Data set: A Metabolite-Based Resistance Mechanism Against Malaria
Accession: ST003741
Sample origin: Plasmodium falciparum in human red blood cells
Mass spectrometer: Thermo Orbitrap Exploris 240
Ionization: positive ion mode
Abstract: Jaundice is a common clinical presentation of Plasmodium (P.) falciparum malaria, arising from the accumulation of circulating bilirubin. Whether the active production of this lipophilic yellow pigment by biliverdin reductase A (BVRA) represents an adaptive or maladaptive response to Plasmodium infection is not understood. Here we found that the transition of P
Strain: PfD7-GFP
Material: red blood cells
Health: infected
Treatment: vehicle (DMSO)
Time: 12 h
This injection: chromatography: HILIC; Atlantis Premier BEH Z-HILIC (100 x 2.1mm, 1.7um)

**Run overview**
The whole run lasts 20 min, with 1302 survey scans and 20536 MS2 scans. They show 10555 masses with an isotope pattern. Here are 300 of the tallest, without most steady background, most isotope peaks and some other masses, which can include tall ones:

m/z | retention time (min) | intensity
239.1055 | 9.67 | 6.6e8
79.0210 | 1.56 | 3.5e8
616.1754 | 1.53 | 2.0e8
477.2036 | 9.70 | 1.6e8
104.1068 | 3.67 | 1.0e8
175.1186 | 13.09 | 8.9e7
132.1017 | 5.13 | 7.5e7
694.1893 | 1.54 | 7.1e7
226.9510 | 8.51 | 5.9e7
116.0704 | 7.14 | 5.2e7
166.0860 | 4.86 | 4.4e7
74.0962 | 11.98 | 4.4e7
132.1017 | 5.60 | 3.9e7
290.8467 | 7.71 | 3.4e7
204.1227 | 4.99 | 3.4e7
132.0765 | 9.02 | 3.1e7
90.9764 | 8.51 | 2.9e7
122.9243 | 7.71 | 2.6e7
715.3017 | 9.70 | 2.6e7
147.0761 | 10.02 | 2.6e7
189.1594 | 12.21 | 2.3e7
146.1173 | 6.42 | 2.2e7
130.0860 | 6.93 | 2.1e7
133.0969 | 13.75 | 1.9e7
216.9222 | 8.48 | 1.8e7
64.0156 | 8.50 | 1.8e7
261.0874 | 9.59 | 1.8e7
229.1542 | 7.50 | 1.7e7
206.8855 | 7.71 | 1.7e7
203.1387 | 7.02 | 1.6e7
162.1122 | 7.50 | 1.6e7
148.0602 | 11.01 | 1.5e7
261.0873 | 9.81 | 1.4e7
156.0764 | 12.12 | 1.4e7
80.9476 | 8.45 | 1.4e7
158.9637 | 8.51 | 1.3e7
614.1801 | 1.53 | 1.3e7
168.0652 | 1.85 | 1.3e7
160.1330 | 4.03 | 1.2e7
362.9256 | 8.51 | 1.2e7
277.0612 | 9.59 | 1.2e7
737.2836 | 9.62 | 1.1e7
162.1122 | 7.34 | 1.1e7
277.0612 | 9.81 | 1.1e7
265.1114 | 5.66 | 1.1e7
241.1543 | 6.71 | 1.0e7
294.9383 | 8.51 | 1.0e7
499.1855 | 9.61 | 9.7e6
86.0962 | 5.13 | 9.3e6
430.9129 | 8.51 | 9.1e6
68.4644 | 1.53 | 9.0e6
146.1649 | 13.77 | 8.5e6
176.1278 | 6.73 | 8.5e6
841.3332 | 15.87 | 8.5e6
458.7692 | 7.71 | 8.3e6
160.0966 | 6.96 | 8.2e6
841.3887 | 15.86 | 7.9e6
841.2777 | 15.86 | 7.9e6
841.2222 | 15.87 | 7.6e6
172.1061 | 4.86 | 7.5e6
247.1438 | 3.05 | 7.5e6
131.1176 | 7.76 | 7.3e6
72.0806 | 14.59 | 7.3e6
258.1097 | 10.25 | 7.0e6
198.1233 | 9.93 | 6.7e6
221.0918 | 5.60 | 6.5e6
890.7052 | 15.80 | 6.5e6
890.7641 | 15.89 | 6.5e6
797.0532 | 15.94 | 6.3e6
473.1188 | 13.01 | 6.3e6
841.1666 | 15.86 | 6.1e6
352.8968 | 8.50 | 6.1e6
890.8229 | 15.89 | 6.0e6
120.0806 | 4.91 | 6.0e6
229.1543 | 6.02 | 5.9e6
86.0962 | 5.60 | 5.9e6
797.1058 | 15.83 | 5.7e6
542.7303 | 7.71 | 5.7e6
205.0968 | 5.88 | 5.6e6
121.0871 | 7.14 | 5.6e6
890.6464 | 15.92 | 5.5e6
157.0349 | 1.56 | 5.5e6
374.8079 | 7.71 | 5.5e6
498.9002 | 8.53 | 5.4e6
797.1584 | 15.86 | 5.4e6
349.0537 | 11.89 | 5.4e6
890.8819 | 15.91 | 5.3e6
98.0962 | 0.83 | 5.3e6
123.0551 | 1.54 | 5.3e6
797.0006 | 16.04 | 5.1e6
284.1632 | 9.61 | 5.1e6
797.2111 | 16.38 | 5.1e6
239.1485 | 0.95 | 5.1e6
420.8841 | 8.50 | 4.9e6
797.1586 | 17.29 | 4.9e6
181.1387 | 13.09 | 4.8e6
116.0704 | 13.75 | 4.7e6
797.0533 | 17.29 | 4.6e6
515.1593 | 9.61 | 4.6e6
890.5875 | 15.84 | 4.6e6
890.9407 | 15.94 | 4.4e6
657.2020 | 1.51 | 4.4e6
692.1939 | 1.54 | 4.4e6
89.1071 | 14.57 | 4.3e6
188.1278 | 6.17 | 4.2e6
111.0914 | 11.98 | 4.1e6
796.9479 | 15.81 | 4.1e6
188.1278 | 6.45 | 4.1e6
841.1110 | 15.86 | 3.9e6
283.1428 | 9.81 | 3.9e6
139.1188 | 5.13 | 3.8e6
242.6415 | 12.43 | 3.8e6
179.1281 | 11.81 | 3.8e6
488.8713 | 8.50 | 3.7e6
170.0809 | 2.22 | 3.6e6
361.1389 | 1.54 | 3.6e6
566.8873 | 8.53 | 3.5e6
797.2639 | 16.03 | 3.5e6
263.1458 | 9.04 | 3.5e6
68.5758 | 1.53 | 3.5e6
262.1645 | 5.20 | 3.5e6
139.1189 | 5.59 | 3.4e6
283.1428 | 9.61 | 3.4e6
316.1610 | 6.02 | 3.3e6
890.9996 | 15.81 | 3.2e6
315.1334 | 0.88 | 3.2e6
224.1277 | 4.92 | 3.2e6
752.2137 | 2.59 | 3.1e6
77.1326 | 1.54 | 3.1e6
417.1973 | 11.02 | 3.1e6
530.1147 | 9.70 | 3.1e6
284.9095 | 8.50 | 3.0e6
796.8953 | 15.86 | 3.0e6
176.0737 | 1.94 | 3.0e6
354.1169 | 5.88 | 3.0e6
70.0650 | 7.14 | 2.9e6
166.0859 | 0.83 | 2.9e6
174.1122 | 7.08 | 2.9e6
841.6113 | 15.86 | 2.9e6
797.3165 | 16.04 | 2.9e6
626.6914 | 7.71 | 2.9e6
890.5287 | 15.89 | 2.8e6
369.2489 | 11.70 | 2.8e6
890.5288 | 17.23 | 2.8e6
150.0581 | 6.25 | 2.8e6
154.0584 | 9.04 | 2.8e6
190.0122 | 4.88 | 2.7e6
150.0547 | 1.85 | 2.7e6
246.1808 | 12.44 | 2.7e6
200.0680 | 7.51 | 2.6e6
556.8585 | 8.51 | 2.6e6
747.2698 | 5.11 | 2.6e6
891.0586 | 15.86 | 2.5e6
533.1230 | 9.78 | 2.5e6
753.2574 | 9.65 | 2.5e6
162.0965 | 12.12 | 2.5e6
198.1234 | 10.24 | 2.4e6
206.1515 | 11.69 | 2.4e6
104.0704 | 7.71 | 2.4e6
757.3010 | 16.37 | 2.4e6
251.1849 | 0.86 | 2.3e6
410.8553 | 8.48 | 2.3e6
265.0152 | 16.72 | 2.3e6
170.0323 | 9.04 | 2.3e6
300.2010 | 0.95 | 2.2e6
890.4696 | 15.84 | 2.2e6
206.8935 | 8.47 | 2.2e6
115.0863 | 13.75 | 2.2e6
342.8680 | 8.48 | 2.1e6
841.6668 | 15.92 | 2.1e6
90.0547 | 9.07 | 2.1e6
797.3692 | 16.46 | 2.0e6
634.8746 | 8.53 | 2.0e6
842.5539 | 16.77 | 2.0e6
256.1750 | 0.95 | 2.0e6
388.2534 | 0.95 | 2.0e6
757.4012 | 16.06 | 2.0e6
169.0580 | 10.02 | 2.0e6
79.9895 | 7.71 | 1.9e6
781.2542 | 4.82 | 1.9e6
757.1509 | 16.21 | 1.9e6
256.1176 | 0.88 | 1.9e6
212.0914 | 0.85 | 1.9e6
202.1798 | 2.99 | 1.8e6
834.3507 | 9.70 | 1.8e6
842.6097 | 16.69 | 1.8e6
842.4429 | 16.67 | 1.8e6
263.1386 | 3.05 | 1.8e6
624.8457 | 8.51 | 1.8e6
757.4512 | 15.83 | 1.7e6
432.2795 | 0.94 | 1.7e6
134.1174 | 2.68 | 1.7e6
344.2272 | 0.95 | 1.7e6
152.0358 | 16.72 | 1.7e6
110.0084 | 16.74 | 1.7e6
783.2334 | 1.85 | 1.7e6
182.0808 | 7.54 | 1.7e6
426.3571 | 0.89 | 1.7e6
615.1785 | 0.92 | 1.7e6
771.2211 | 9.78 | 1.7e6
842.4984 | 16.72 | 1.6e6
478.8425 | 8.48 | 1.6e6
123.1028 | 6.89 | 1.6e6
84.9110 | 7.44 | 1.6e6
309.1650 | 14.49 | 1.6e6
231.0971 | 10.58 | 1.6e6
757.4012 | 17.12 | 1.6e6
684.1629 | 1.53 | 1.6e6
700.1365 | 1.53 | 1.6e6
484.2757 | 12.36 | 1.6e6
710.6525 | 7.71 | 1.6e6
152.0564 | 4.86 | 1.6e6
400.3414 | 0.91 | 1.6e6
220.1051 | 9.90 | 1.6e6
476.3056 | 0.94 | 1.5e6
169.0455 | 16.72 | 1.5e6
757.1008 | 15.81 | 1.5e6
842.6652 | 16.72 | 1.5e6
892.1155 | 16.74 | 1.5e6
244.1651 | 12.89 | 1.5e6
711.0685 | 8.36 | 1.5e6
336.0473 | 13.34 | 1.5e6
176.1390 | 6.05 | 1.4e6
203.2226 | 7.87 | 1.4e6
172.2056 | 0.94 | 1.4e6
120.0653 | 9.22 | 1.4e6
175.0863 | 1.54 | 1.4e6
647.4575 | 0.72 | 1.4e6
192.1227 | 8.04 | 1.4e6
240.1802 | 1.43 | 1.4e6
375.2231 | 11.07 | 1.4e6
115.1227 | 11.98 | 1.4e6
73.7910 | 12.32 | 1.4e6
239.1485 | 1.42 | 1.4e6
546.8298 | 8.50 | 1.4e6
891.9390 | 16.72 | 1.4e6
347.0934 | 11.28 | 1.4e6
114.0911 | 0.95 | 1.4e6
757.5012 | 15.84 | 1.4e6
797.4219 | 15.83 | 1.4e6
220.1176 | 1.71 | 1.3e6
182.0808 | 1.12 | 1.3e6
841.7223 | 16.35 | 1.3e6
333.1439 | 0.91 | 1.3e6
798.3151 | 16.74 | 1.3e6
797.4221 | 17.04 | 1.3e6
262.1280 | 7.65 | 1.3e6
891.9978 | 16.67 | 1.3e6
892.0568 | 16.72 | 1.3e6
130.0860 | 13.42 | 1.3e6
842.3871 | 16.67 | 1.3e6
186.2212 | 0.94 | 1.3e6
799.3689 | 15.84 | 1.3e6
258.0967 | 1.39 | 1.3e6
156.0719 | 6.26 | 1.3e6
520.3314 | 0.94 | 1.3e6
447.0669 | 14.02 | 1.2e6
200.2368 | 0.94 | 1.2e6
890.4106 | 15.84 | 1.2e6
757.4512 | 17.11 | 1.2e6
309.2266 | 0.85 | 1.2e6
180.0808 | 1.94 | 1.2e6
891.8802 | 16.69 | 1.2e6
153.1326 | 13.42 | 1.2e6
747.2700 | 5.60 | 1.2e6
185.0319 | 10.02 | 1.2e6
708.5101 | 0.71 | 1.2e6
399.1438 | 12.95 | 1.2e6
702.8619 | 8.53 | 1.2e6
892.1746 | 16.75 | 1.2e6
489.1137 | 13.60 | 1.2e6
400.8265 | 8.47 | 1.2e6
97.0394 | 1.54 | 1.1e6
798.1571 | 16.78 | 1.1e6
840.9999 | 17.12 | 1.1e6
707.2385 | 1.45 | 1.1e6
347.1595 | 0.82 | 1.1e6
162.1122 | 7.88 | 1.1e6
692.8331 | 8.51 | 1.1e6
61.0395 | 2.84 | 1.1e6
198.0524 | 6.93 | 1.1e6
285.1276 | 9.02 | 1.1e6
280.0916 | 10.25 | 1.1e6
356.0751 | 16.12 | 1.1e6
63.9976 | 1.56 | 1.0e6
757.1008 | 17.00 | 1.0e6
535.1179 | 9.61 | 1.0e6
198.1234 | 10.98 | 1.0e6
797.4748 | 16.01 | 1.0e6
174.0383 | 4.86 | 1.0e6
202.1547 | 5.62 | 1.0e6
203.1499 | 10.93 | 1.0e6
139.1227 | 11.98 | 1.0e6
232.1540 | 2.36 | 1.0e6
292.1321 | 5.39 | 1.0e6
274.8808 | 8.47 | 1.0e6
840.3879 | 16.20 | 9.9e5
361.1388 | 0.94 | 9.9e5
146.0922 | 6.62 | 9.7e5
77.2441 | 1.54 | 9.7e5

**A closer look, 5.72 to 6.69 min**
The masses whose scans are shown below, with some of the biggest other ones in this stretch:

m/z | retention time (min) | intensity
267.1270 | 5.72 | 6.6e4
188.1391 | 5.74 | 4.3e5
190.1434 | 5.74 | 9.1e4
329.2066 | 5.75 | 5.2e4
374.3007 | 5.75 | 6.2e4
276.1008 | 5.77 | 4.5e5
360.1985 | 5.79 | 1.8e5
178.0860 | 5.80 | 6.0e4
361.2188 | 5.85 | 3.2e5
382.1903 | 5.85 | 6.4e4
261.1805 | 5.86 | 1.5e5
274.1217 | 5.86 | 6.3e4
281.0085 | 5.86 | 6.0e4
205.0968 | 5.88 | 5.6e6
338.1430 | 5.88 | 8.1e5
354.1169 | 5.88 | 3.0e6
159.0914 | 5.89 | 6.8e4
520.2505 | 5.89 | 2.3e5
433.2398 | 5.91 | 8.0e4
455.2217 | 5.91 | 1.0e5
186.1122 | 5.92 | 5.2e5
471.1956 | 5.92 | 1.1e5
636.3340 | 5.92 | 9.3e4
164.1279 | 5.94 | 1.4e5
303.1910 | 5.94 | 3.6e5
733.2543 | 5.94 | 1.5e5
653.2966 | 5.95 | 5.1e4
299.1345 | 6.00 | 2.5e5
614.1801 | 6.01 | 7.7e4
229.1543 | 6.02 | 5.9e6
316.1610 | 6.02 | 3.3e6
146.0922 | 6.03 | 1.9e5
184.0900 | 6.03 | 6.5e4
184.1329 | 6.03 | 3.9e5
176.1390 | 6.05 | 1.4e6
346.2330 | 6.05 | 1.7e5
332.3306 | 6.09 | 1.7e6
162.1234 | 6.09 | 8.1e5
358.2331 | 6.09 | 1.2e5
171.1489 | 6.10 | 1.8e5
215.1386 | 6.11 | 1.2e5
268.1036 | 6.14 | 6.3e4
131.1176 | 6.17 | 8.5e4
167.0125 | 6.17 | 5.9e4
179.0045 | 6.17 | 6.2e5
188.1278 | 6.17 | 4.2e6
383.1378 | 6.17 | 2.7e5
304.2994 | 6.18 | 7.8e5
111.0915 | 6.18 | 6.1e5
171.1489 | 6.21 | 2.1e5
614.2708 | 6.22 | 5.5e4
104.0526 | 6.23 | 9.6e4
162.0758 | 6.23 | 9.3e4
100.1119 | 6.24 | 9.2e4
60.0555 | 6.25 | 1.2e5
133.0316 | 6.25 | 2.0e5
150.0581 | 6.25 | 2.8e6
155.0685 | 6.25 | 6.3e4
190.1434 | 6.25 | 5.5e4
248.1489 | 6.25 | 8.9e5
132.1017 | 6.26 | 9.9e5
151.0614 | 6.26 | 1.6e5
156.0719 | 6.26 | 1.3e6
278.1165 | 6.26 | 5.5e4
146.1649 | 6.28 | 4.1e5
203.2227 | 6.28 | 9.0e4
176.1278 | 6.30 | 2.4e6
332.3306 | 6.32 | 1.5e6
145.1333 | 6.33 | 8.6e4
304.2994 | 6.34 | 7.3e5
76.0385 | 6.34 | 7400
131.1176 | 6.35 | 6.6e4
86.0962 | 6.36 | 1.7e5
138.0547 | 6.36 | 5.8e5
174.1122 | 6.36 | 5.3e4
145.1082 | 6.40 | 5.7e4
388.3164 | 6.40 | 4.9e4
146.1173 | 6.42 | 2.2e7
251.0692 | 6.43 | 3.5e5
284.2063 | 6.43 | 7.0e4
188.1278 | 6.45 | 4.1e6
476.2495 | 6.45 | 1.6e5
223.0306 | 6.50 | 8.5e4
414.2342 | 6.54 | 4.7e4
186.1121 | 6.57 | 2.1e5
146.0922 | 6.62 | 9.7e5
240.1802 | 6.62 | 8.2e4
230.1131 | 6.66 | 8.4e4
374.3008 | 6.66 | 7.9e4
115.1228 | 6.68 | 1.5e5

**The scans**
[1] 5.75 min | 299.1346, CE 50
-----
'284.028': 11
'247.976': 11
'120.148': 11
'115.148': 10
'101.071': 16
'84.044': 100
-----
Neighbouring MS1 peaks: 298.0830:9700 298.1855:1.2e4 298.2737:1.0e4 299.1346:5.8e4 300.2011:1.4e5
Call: Ion formula probably C12H19N4O5+. This scan alone may not settle the call.
Fragment ions: 101.071 C4H9N2O+ (C8H10N2O4 lost) | 84.044 C4H6NO+

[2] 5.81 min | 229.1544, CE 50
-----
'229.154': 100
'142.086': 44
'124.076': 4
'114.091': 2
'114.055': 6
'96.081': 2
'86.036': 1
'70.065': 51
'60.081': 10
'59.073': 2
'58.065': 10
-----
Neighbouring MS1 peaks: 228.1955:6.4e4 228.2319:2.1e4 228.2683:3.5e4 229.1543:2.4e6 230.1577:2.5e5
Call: Tentatively Tmap, CC(C(=O)N1CCCC1C(=O)[O-])[N+](C)(C)C (C11H21N2O3, [M]+). Likely class: Carboxylic acids and derivatives.
Fragment ions: 229.154 C11H21N2O3+ precursor | 142.086 C7H12NO2+ (C4H9NO lost) | 124.076 C7H10NO+ (C4H11NO2 lost) | 114.055 C5H8NO2+ (C6H13NO lost) | 70.065 C4H8N+ (C7H13NO3 lost) | 60.081 C3H10N+ (C8H11NO3 lost) | 58.065 C3H8N+ (C8H13NO3 lost)
Ranked candidates for C11H20N2O3 [M]+: Tmap, CC(C(=O)N1CCCC1C(=O)[O-])[N+](C)(C)C: 0.70 | other: 0.30

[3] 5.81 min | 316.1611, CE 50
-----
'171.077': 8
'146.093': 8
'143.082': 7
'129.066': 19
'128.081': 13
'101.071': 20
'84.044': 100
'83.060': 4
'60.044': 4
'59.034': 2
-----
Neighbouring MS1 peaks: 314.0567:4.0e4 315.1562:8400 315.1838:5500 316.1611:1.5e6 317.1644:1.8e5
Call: Likely N2-Acetyl-glutaminyl-glutamamide, CC(=O)NC(CCC(N)=O)C(=O)NC(CCC(N)=O)C(N)=O or a close isomer (C12H21N5O5, [M+H]+). Likely class: Carboxylic acids and derivatives.
Fragment ions: 171.077 C7H11N2O3+ (C5H11N3O2 lost) | 146.093 C5H12N3O2+ (C7H10N2O3 lost) | 143.082 C6H11N2O2+ (C6H11N3O3 lost) | 129.066 C5H9N2O2+ (C7H13N3O3 lost) | 128.081 C5H10N3O+ (C7H12N2O4 lost) | 101.071 C4H9N2O+ | 84.044 C4H6NO+ | 60.044 C2H6NO+

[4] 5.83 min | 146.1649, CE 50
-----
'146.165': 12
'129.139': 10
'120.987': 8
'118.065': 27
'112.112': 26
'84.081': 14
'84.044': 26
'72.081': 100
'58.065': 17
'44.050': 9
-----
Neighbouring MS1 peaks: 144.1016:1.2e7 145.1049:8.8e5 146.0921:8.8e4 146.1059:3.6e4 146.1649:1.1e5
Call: Likely spermidine, NCCCCNCCCN (C7H19N3, [M+H]+). Likely class: Organonitrogen compounds. The spectrum may be mixed.
Fragment ions: 146.165 C7H20N3+ precursor | 129.139 C7H17N2+ (NH3 lost) | 72.081 C4H10N+ from *CCCCN | 58.065 C3H8N+ (C4H12N2 lost) | 44.050 C2H6N+ (C5H14N2 lost)
Ranked candidates for C7H19N3 [M+H]+: spermidine, NCCCCNCCCN: 0.82 | other: 0.18

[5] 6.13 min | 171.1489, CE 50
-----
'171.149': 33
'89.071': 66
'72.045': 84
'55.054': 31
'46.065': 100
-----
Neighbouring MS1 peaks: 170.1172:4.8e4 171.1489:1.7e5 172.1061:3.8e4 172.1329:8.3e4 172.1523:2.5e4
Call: C9H18N2O, seen as [M+H]+; assigned to 3-Cyclohexyl-1,1-dimethylurea, CN(C)C(=O)NC1CCCCC1. Likely class: Organic carbonic acids and derivatives.
Fragment ions: 171.149 C9H19N2O+ precursor | 89.071 C3H9N2O+ (C6H10 lost) | 72.045 C3H6NO+ (C6H13N lost) | 55.054 C4H7+ (C5H12N2O lost) | 46.065 C2H8N+ (C7H11NO lost)
Ranked candidates for C9H18N2O [M+H]+: 3-Cyclohexyl-1,1-dimethylurea, CN(C)C(=O)NC1CCCCC1: 0.92 | other: 0.08

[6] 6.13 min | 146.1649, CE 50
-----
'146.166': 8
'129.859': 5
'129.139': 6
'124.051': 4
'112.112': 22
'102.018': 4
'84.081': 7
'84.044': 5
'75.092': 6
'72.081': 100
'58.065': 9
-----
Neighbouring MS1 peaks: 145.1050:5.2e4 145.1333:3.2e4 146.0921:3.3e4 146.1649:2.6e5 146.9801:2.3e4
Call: Neutral formula C7H19N3 ([M+H]+); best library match spermidine, SMILES NCCCCNCCCN. Belongs to Organic nitrogen compounds > Organonitrogen compounds.
Fragment ions: 146.166 C7H20N3+ precursor | 129.139 C7H17N2+ (NH3 lost) | 75.092 C3H11N2+ (C4H9N lost) | 72.081 C4H10N+ from *CCCCN | 58.065 C3H8N+ (C4H12N2 lost)

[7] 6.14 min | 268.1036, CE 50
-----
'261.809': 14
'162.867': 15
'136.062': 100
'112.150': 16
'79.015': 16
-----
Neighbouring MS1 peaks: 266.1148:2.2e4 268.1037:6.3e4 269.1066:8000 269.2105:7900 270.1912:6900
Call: Ion formula C10H14N5O4+; adduct and structure open.
Fragment ions: 136.062 C5H6N5+ (C5H8O4 lost)
Ranked candidates for C10H13N5O4 [M+H]+: 2-(hydroxymethyl)-5-(2-imino-1H-purin-9-yl)oxolane-3,4-diol, N=c1nc2c(c[nH]1)ncn2C1OC(CO)C(O)C1O: 0.15 | Adenosine, Nc1ncnc2c1ncn2C1OC(CO)C(O)C1O: 0.06 | 2-(6-aminopurin-9-yl)oxane-3,4,5-triol, Nc1ncnc2c1ncn2C1OCC(O)C(O)C1O: 0.04 | other: 0.75

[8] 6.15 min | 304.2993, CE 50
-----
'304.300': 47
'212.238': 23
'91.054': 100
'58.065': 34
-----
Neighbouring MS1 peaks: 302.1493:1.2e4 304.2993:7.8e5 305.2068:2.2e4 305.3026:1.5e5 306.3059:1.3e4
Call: Benzododecinium, CCCCCCCCCCCC[N+](C)(C)Cc1ccccc1 or a close isomer (C21H38N, [M]+). Likely class: Benzene and substituted derivatives.
Fragment ions: 304.300 C21H38N+ precursor | 212.238 C14H30N+ (C7H8 lost) | 91.054 C7H7+ | 58.065 C3H8N+

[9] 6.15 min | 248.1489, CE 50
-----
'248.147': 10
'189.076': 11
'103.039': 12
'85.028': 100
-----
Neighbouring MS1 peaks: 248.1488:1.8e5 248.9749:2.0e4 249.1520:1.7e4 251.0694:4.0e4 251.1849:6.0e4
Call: Ion formula C11H22NO5+; adduct and structure open. Likely class: Fatty Acyls.
Fragment ions: 248.147 C11H22NO5+ precursor | 189.076 C8H13O5+ (C3H9N lost) | 103.039 C4H7O3+ (C7H15NO2 lost) | 85.028 C4H5O2+ (C7H17NO3 lost)

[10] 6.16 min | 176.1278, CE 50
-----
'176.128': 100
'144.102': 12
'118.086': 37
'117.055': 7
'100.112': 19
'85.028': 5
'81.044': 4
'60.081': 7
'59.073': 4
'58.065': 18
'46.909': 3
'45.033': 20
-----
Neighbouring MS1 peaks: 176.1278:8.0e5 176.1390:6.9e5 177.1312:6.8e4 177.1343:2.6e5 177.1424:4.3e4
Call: Ion formula C8H18NO3+; adduct and structure open.
Fragment ions: 176.128 C8H18NO3+ precursor | 144.102 C7H14NO2+ (CH4O lost) | 118.086 C5H12NO2+ (C3H6O lost) | 117.055 C5H9O3+ (C3H9N lost) | 100.112 C6H14N+ (C2H4O3 lost) | 85.028 C4H5O2+ | 60.081 C3H10N+ (C5H8O3 lost) | 58.065 C3H8N+ (C5H10O3 lost) | 45.033 C2H5O+ (C6H13NO2 lost)

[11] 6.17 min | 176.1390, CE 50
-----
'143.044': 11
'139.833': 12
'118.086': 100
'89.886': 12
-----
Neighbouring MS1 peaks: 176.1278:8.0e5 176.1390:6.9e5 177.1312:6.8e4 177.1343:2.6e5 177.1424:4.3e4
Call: Ion formula C7H18N3O2+; adduct and structure open.
Fragment ions: 118.086 C5H12NO2+ (C2H6N2 lost)
Ranked candidates for C7H14N2O2 [M+NH4]+: 3-[Bis(2-hydroxyethyl)amino]propanenitrile, N#CCCN(CCO)CCO: 0.10 | other: 0.90

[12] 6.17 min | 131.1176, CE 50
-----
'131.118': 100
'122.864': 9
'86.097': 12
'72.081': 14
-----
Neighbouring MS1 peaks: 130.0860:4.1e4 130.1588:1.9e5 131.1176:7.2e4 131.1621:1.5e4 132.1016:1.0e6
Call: Ion C6H15N2O+, likely [M+H]+ of C6H14N2O; structure open. Likely class: Carboxylic acids and derivatives.
Fragment ions: 131.118 C6H15N2O+ precursor | 86.097 C5H12N+ (CH3NO lost) | 72.081 C4H10N+ (C2H5NO lost)

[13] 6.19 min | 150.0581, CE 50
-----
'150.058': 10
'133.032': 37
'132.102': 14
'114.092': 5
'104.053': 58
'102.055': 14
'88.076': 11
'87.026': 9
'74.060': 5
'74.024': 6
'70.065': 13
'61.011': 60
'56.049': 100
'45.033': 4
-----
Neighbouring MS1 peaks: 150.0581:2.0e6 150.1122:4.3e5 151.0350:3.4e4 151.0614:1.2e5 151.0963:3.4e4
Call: Level 2: Methionine | C5H11NO2S | [M+H]+ | OC(=O)C(N)CCSC. Compound class: Carboxylic acids and derivatives.
Fragment ions: 150.058 C5H12NO2S+ precursor | 133.032 C5H9O2S+ (NH3 lost) | 104.053 C4H10NS+ (CH2O2 lost) | 102.055 C4H8NO2+ (CH4S lost) | 87.026 C4H7S+ (CH5NO2 lost) | 74.060 C3H8NO+ (C2H4OS lost) | 74.024 C2H4NO2+ (C3H8S lost) | 61.011 C2H5S+ (C3H7NO2 lost) | 56.049 C3H6N+ (C2H6O2S lost)

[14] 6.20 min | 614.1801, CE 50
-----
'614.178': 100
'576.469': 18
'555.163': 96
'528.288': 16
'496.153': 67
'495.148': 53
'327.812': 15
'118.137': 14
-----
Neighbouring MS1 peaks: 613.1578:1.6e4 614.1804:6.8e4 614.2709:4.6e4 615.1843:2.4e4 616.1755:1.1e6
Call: C24H27F3N7O9+ fits the precursor's mass; [M+H]+ of C24H26F3N7O9. Structure not assigned.
Fragment ions: 614.178 C24H27F3N7O9+ precursor | 555.163 C22H25F2N6O9+ (C2H2FN lost) | 495.148 C22H22F3N4O6+ (C2H5N3O3 lost)

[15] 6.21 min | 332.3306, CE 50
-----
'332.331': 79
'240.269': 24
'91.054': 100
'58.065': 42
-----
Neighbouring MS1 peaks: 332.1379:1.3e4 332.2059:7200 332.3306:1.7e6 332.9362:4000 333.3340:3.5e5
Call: Benzyl-dimethyl-tetradecylammonium, CCCCCCCCCCCCCC[N+](C)(C)Cc1ccccc1 or a close isomer (C23H42N, [M]+). Likely class: Benzene and substituted derivatives.
Fragment ions: 332.331 C23H42N+ precursor | 240.269 C16H34N+ (C7H8 lost) | 91.054 C7H7+ | 58.065 C3H8N+

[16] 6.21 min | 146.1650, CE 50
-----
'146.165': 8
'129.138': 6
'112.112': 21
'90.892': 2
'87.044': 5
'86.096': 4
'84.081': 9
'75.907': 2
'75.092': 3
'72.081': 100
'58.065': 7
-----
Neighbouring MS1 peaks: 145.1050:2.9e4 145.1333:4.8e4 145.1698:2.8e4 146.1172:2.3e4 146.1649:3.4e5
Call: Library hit: spermidine; C7H19N3; [M+H]+; C(CN)CNCCCCN. (Organic nitrogen compounds > Organonitrogen compounds).
Fragment ions: 146.165 C7H20N3+ precursor | 129.138 C7H17N2+ (NH3 lost) | 75.092 C3H11N2+ (C4H9N lost) | 72.081 C4H10N+ from *CCCCN | 58.065 C3H8N+ (C4H12N2 lost)

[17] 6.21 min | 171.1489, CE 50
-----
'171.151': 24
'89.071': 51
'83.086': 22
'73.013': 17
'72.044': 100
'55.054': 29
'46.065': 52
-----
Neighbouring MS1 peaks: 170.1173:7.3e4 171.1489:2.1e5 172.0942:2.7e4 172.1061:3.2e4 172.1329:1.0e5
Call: C9H18N2O, seen as [M+H]+; assigned to 3-Cyclohexyl-1,1-dimethylurea, CN(C)C(=O)NC1CCCCC1. Likely class: Organic carbonic acids and derivatives.
Fragment ions: 171.151 C9H19N2O+ precursor | 89.071 C3H9N2O+ (C6H10 lost) | 83.086 C6H11+ from *C1CCCCC1 | 72.044 C3H6NO+ (C6H13N lost) | 55.054 C4H7+ (C5H12N2O lost) | 46.065 C2H8N+ (C7H11NO lost)
Ranked candidates for C9H18N2O [M+H]+: 3-Cyclohexyl-1,1-dimethylurea, CN(C)C(=O)NC1CCCCC1: 0.92 | other: 0.08

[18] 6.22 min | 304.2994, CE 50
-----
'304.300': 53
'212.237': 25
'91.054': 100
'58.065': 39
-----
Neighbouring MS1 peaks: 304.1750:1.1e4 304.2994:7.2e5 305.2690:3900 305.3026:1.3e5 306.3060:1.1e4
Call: Benzododecinium, CCCCCCCCCCCC[N+](C)(C)Cc1ccccc1 or a close isomer (C21H38N, [M]+). Likely class: Benzene and substituted derivatives.
Fragment ions: 304.300 C21H38N+ precursor | 212.237 C14H30N+ (C7H8 lost) | 91.054 C7H7+ | 58.065 C3H8N+

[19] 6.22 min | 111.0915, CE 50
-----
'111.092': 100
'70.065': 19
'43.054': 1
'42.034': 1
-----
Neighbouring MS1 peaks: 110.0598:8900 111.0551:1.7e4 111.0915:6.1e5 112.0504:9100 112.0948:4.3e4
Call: Ion formula C6H11N2+; adduct and structure open.
Fragment ions: 111.092 C6H11N2+ precursor | 70.065 C4H8N+ (C2H3N lost) | 43.054 C3H7+ (C3H4N2 lost) | 42.034 C2H4N+ (C4H7N lost)

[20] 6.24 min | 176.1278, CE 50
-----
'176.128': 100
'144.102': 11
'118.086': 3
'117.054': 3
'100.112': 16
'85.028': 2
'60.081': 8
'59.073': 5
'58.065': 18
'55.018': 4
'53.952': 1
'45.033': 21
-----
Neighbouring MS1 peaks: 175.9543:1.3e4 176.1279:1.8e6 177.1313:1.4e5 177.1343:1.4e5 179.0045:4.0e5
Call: Ion formula C8H18NO3+; adduct and structure open.
Fragment ions: 176.128 C8H18NO3+ precursor | 144.102 C7H14NO2+ (CH4O lost) | 118.086 C5H12NO2+ (C3H6O lost) | 117.054 C5H9O3+ (C3H9N lost) | 100.112 C6H14N+ (C2H4O3 lost) | 85.028 C4H5O2+ | 60.081 C3H10N+ (C5H8O3 lost) | 58.065 C3H8N+ (C5H10O3 lost) | 55.018 C3H3O+ | 45.033 C2H5O+ (C6H13NO2 lost)

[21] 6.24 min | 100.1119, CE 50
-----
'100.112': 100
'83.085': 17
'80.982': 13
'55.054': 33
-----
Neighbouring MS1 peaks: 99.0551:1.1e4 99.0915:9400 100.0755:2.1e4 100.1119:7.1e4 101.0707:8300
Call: Ion formula C6H14N+; adduct and structure open.
Fragment ions: 100.112 C6H14N+ precursor | 83.085 C6H11+ (NH3 lost) | 55.054 C4H7+ (C2H7N lost)

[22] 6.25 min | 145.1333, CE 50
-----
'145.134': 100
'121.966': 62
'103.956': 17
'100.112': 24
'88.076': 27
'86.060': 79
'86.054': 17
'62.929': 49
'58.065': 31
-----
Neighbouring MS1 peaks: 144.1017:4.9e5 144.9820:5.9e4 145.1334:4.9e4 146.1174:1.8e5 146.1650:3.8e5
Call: Ion formula C7H17N2O+; adduct and structure open.
Fragment ions: 145.134 C7H17N2O+ precursor | 100.112 C6H14N+ (CH3NO lost) | 88.076 C4H10NO+ (C3H7N lost) | 86.060 C4H8NO+ (C3H9N lost) | 58.065 C3H8N+ (C4H9NO lost)

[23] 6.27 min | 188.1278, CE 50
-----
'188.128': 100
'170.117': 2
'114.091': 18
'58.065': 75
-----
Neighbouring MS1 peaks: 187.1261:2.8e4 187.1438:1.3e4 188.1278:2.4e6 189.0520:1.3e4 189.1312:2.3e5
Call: Ion formula C9H18NO3+; adduct and structure open.
Fragment ions: 188.128 C9H18NO3+ precursor | 114.091 C6H12NO+ (C3H6O2 lost) | 58.065 C3H8N+ (C6H10O3 lost)

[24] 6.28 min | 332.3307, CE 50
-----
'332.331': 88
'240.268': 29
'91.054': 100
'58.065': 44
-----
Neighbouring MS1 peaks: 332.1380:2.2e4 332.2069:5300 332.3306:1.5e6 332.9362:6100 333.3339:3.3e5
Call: Ion formula C23H42N+; adduct and structure open. Likely class: Benzene and substituted derivatives.
Fragment ions: 332.331 C23H42N+ precursor | 240.268 C16H34N+ (C7H8 lost) | 91.054 C7H7+ | 58.065 C3H8N+

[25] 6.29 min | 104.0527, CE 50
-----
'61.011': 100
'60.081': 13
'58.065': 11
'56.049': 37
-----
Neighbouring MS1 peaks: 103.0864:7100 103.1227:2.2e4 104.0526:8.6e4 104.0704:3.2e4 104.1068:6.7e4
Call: Appears at about the same time as scan 13, which has this ion among its fragments, so it may be a piece broken off in the ion source. Going by this scan only: Ion formula C4H10NS+; adduct and structure open. May be an in-source fragment.
Fragment ions: 61.011 C2H5S+ (C2H5N lost) | 60.081 C3H10N+ (CS lost) | 58.065 C3H8N+ (CH2S lost) | 56.049 C3H6N+ (CH4S lost)

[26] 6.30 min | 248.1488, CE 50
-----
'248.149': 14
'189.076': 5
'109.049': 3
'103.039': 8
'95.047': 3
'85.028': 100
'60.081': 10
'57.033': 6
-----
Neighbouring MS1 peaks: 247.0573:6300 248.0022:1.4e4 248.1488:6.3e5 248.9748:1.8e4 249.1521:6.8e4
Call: acylcarnitine; CAR 4:0;O; C11H21NO5; [M+H]+.
Fragment ions: 248.149 C11H22NO5+ precursor | 189.076 C8H13O5+ (C3H9N lost) | 103.039 C4H7O3+ (C7H15NO2 lost) | 85.028 C4H5O2+ (C7H17NO3 lost) | 60.081 C3H10N+ (C8H12O5 lost) | 57.033 C3H5O+ (C8H17NO4 lost)

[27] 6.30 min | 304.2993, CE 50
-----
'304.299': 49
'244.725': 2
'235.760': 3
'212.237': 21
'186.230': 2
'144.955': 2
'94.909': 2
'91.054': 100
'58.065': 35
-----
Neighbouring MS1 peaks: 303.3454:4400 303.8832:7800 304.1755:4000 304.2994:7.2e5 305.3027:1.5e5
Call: Ion formula C21H38N+; adduct and structure open. Likely class: Benzene and substituted derivatives.
Fragment ions: 304.299 C21H38N+ precursor | 212.237 C14H30N+ (C7H8 lost) | 91.054 C7H7+ | 58.065 C3H8N+

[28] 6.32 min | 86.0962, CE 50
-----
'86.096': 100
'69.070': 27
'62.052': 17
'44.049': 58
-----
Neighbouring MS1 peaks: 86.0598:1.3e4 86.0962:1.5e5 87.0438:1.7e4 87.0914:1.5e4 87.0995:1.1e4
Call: Ion formula C5H12N+; adduct and structure open. May be an in-source fragment.
Fragment ions: 86.096 C5H12N+ precursor | 69.070 C5H9+ (NH3 lost) | 44.049 C2H6N+ (C3H6 lost)

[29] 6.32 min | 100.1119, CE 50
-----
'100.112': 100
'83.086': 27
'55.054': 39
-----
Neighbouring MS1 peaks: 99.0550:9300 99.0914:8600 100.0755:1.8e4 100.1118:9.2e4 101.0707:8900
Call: Ion formula C6H14N+; adduct and structure open.
Fragment ions: 100.112 C6H14N+ precursor | 83.086 C6H11+ (NH3 lost) | 55.054 C4H7+ (C2H7N lost)

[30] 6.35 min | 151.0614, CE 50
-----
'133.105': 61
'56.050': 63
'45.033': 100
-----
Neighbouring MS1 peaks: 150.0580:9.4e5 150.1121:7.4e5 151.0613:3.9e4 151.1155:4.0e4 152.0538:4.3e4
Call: Likely Methionine, CSCCC(N)C(=O)O (C5H11NO2S, [M+H]+). Likely class: Carboxylic acids and derivatives. What was isolated is the M+1 isotope of that ion. The spectrum may be mixed.

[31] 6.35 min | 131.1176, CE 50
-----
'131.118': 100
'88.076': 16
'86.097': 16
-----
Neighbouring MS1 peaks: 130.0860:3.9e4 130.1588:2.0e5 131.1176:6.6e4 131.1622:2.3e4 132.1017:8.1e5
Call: Ion formula C6H15N2O+; adduct and structure open. This scan alone may not settle the call.
Fragment ions: 131.118 C6H15N2O+ precursor | 88.076 C4H10NO+ (C2H5N lost) | 86.097 C5H12N+ (CH3NO lost)

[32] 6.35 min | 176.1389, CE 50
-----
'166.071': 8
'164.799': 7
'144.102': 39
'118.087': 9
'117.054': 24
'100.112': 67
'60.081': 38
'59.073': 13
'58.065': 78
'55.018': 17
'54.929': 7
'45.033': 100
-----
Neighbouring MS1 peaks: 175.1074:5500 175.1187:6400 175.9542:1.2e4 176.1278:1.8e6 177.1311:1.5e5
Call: Ion formula C7H18N3O2+; adduct and structure open. This scan alone may not settle the call. The spectrum may be mixed.
Fragment ions: 118.087 C5H12NO2+ (C2H6N2 lost) | 100.112 C6H14N+ (CH4N2O2 lost) | 60.081 C3H10N+ (C4H8N2O2 lost) | 58.065 C3H8N+ (C4H10N2O2 lost) | 55.018 C3H3O+ | 45.033 C2H5O+ (C5H13N3O lost)

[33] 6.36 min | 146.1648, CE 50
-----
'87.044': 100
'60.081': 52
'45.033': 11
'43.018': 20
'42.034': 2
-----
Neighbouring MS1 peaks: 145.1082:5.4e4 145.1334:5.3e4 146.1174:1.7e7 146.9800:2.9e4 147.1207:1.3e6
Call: Ion formula C7H20N3+; adduct and structure open. The spectrum may be mixed.

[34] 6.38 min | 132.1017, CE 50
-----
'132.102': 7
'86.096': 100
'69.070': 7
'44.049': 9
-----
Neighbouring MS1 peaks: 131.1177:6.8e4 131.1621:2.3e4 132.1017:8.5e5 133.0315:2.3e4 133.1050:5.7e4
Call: Likely Leucine, CC(C)CC(N)C(=O)O or a close isomer (C6H13NO2, [M+H]+). Likely class: Carboxylic acids and derivatives.
Fragment ions: 132.102 C6H14NO2+ precursor | 86.096 C5H12N+ (CH2O2 lost) | 69.070 C5H9+ (CH5NO2 lost) | 44.049 C2H6N+ (C4H8O2 lost)

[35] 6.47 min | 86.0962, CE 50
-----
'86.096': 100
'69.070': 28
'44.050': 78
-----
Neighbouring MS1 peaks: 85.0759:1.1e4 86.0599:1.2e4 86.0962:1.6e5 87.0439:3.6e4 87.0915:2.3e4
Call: Ion formula C5H12N+; adduct and structure open. May be an in-source fragment.
Fragment ions: 86.096 C5H12N+ precursor | 69.070 C5H9+ (NH3 lost) | 44.050 C2H6N+ (C3H6 lost)

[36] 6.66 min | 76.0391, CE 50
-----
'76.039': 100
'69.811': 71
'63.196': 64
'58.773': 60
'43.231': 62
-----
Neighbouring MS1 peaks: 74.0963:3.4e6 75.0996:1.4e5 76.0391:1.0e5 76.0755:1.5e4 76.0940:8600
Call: Ion formula probably C2H6NO2+. This scan alone may not settle the call. Some main peaks are unassigned, so the spectrum may be mixed.

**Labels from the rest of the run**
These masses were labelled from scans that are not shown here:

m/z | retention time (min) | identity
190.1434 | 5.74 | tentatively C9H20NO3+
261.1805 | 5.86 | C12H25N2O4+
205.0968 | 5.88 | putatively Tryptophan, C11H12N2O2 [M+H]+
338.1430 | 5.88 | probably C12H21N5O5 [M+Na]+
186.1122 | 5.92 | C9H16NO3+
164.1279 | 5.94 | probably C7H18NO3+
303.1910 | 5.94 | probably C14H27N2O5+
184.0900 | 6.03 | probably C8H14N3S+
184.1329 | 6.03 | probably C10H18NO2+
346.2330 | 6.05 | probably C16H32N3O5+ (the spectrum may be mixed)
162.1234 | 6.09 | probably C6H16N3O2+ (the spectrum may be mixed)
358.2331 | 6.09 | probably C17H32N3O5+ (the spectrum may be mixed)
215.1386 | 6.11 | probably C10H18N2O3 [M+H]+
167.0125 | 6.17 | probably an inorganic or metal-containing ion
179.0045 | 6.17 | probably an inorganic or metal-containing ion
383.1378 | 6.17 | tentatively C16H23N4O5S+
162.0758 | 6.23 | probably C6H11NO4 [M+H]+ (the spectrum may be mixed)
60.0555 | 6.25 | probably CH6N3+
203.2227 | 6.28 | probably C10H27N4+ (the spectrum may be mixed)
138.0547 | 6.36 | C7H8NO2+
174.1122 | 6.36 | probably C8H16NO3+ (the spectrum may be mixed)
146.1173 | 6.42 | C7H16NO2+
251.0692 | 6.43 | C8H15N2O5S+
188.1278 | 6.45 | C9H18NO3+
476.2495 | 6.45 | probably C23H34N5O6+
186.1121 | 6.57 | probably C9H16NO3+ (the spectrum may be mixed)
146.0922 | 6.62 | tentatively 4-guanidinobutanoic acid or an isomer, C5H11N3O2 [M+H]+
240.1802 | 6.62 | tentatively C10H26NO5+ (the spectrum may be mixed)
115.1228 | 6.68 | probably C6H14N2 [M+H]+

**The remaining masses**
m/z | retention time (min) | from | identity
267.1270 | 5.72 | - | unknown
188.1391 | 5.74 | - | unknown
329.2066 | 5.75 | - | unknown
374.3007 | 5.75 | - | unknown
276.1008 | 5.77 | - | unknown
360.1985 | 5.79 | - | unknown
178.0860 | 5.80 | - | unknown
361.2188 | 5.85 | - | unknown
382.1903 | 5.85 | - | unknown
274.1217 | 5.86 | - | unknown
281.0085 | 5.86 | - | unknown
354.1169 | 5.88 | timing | probably [M+K]+ of the molecule that gives 338.1430 (C12H21N5O5)
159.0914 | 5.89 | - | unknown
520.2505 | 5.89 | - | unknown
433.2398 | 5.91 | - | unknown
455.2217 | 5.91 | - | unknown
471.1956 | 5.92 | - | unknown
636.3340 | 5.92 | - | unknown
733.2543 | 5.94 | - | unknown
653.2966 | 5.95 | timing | probably [2M+Na]+ of the molecule that gives 316.1610 (likely N2-Acetyl-glutaminyl-glutamamide or an isomer)
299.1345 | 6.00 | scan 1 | tentatively C12H19N4O5+
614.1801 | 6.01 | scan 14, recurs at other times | probably C24H26F3N7O9 [M+H]+ (perhaps background, or a peak's tail)
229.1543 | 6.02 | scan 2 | tentatively Tmap, C11H21N2O3 [M]+
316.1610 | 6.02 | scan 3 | likely N2-Acetyl-glutaminyl-glutamamide or an isomer, C12H21N5O5 [M+H]+
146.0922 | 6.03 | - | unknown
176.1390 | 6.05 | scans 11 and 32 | C7H18N3O2+
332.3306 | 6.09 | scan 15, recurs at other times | Benzyl-dimethyl-tetradecylammonium or an isomer, C23H42N [M]+, usually a lab contaminant (perhaps background, or a peak's tail)
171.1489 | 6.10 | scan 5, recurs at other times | 3-Cyclohexyl-1,1-dimethylurea, C9H18N2O [M+H]+ (perhaps background, or a peak's tail)
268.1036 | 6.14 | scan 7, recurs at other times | C10H14N5O4+ (perhaps background, or a peak's tail)
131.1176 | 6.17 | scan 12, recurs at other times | probably C6H14N2O [M+H]+ (perhaps background, or a peak's tail)
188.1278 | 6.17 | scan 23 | C9H18NO3+
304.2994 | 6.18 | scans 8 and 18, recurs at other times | Benzododecinium or an isomer, C21H38N [M]+, usually a lab contaminant (perhaps background, or a peak's tail)
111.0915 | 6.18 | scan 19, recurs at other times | C6H11N2+ (perhaps background, or a peak's tail)
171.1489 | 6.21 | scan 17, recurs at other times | 3-Cyclohexyl-1,1-dimethylurea, C9H18N2O [M+H]+ (perhaps background, or a peak's tail)
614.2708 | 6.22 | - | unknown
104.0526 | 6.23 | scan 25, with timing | C4H10NS+, probably an in-source fragment of the molecule that gives 150.0581 (putatively Methionine)
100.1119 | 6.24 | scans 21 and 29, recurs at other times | C6H14N+ (perhaps background, or a peak's tail)
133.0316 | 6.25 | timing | probably [M+H-NH3]+ of the molecule that gives 150.0581 (putatively Methionine)
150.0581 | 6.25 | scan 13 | putatively Methionine, C5H11NO2S [M+H]+
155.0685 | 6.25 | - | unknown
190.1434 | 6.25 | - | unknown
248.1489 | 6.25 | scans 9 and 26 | CAR 4:0;O, C11H21NO5 [M+H]+
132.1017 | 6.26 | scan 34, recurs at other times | likely Leucine or an isomer, C6H13NO2 [M+H]+ (perhaps background, or a peak's tail)
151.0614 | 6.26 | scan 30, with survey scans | probably an isotope peak of 150.0581
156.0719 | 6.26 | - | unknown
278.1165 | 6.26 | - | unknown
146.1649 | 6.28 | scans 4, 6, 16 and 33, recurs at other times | likely spermidine, C7H19N3 [M+H]+ (the spectrum may be mixed) (perhaps background, or a peak's tail)
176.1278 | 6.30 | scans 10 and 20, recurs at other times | C8H18NO3+ (perhaps background, or a peak's tail)
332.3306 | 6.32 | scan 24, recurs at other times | C23H42N+ (perhaps background, or a peak's tail)
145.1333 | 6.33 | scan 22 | C7H17N2O+
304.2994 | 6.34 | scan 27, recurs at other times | C21H38N+ (perhaps background, or a peak's tail)
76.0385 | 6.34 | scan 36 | tentatively C2H6NO2+ (the spectrum may be mixed)
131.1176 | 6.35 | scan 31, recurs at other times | probably C6H15N2O+ (perhaps background, or a peak's tail)
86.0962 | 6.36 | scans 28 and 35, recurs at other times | C5H12N+ (perhaps background, or a peak's tail)
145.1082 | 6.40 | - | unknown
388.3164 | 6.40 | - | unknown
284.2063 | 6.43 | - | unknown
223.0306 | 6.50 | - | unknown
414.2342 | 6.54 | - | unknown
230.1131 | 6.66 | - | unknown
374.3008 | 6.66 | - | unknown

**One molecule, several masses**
- At 5.88 min, 2 masses probably come from one molecule, C12H21N5O5: 338.1430 [M+Na]+ and 354.1169 [M+K]+.
- At 6.02 min, 2 masses probably come from one molecule, likely N2-Acetyl-glutaminyl-glutamamide or an isomer (C12H21N5O5): 316.1610 [M+H]+ and 653.2966 [2M+Na]+.
- At 6.25 min, 3 masses probably come from one molecule, putatively Methionine (C5H11NO2S): 150.0581 [M+H]+, 133.0316 [M+H-NH3]+ and 104.0526 fragment.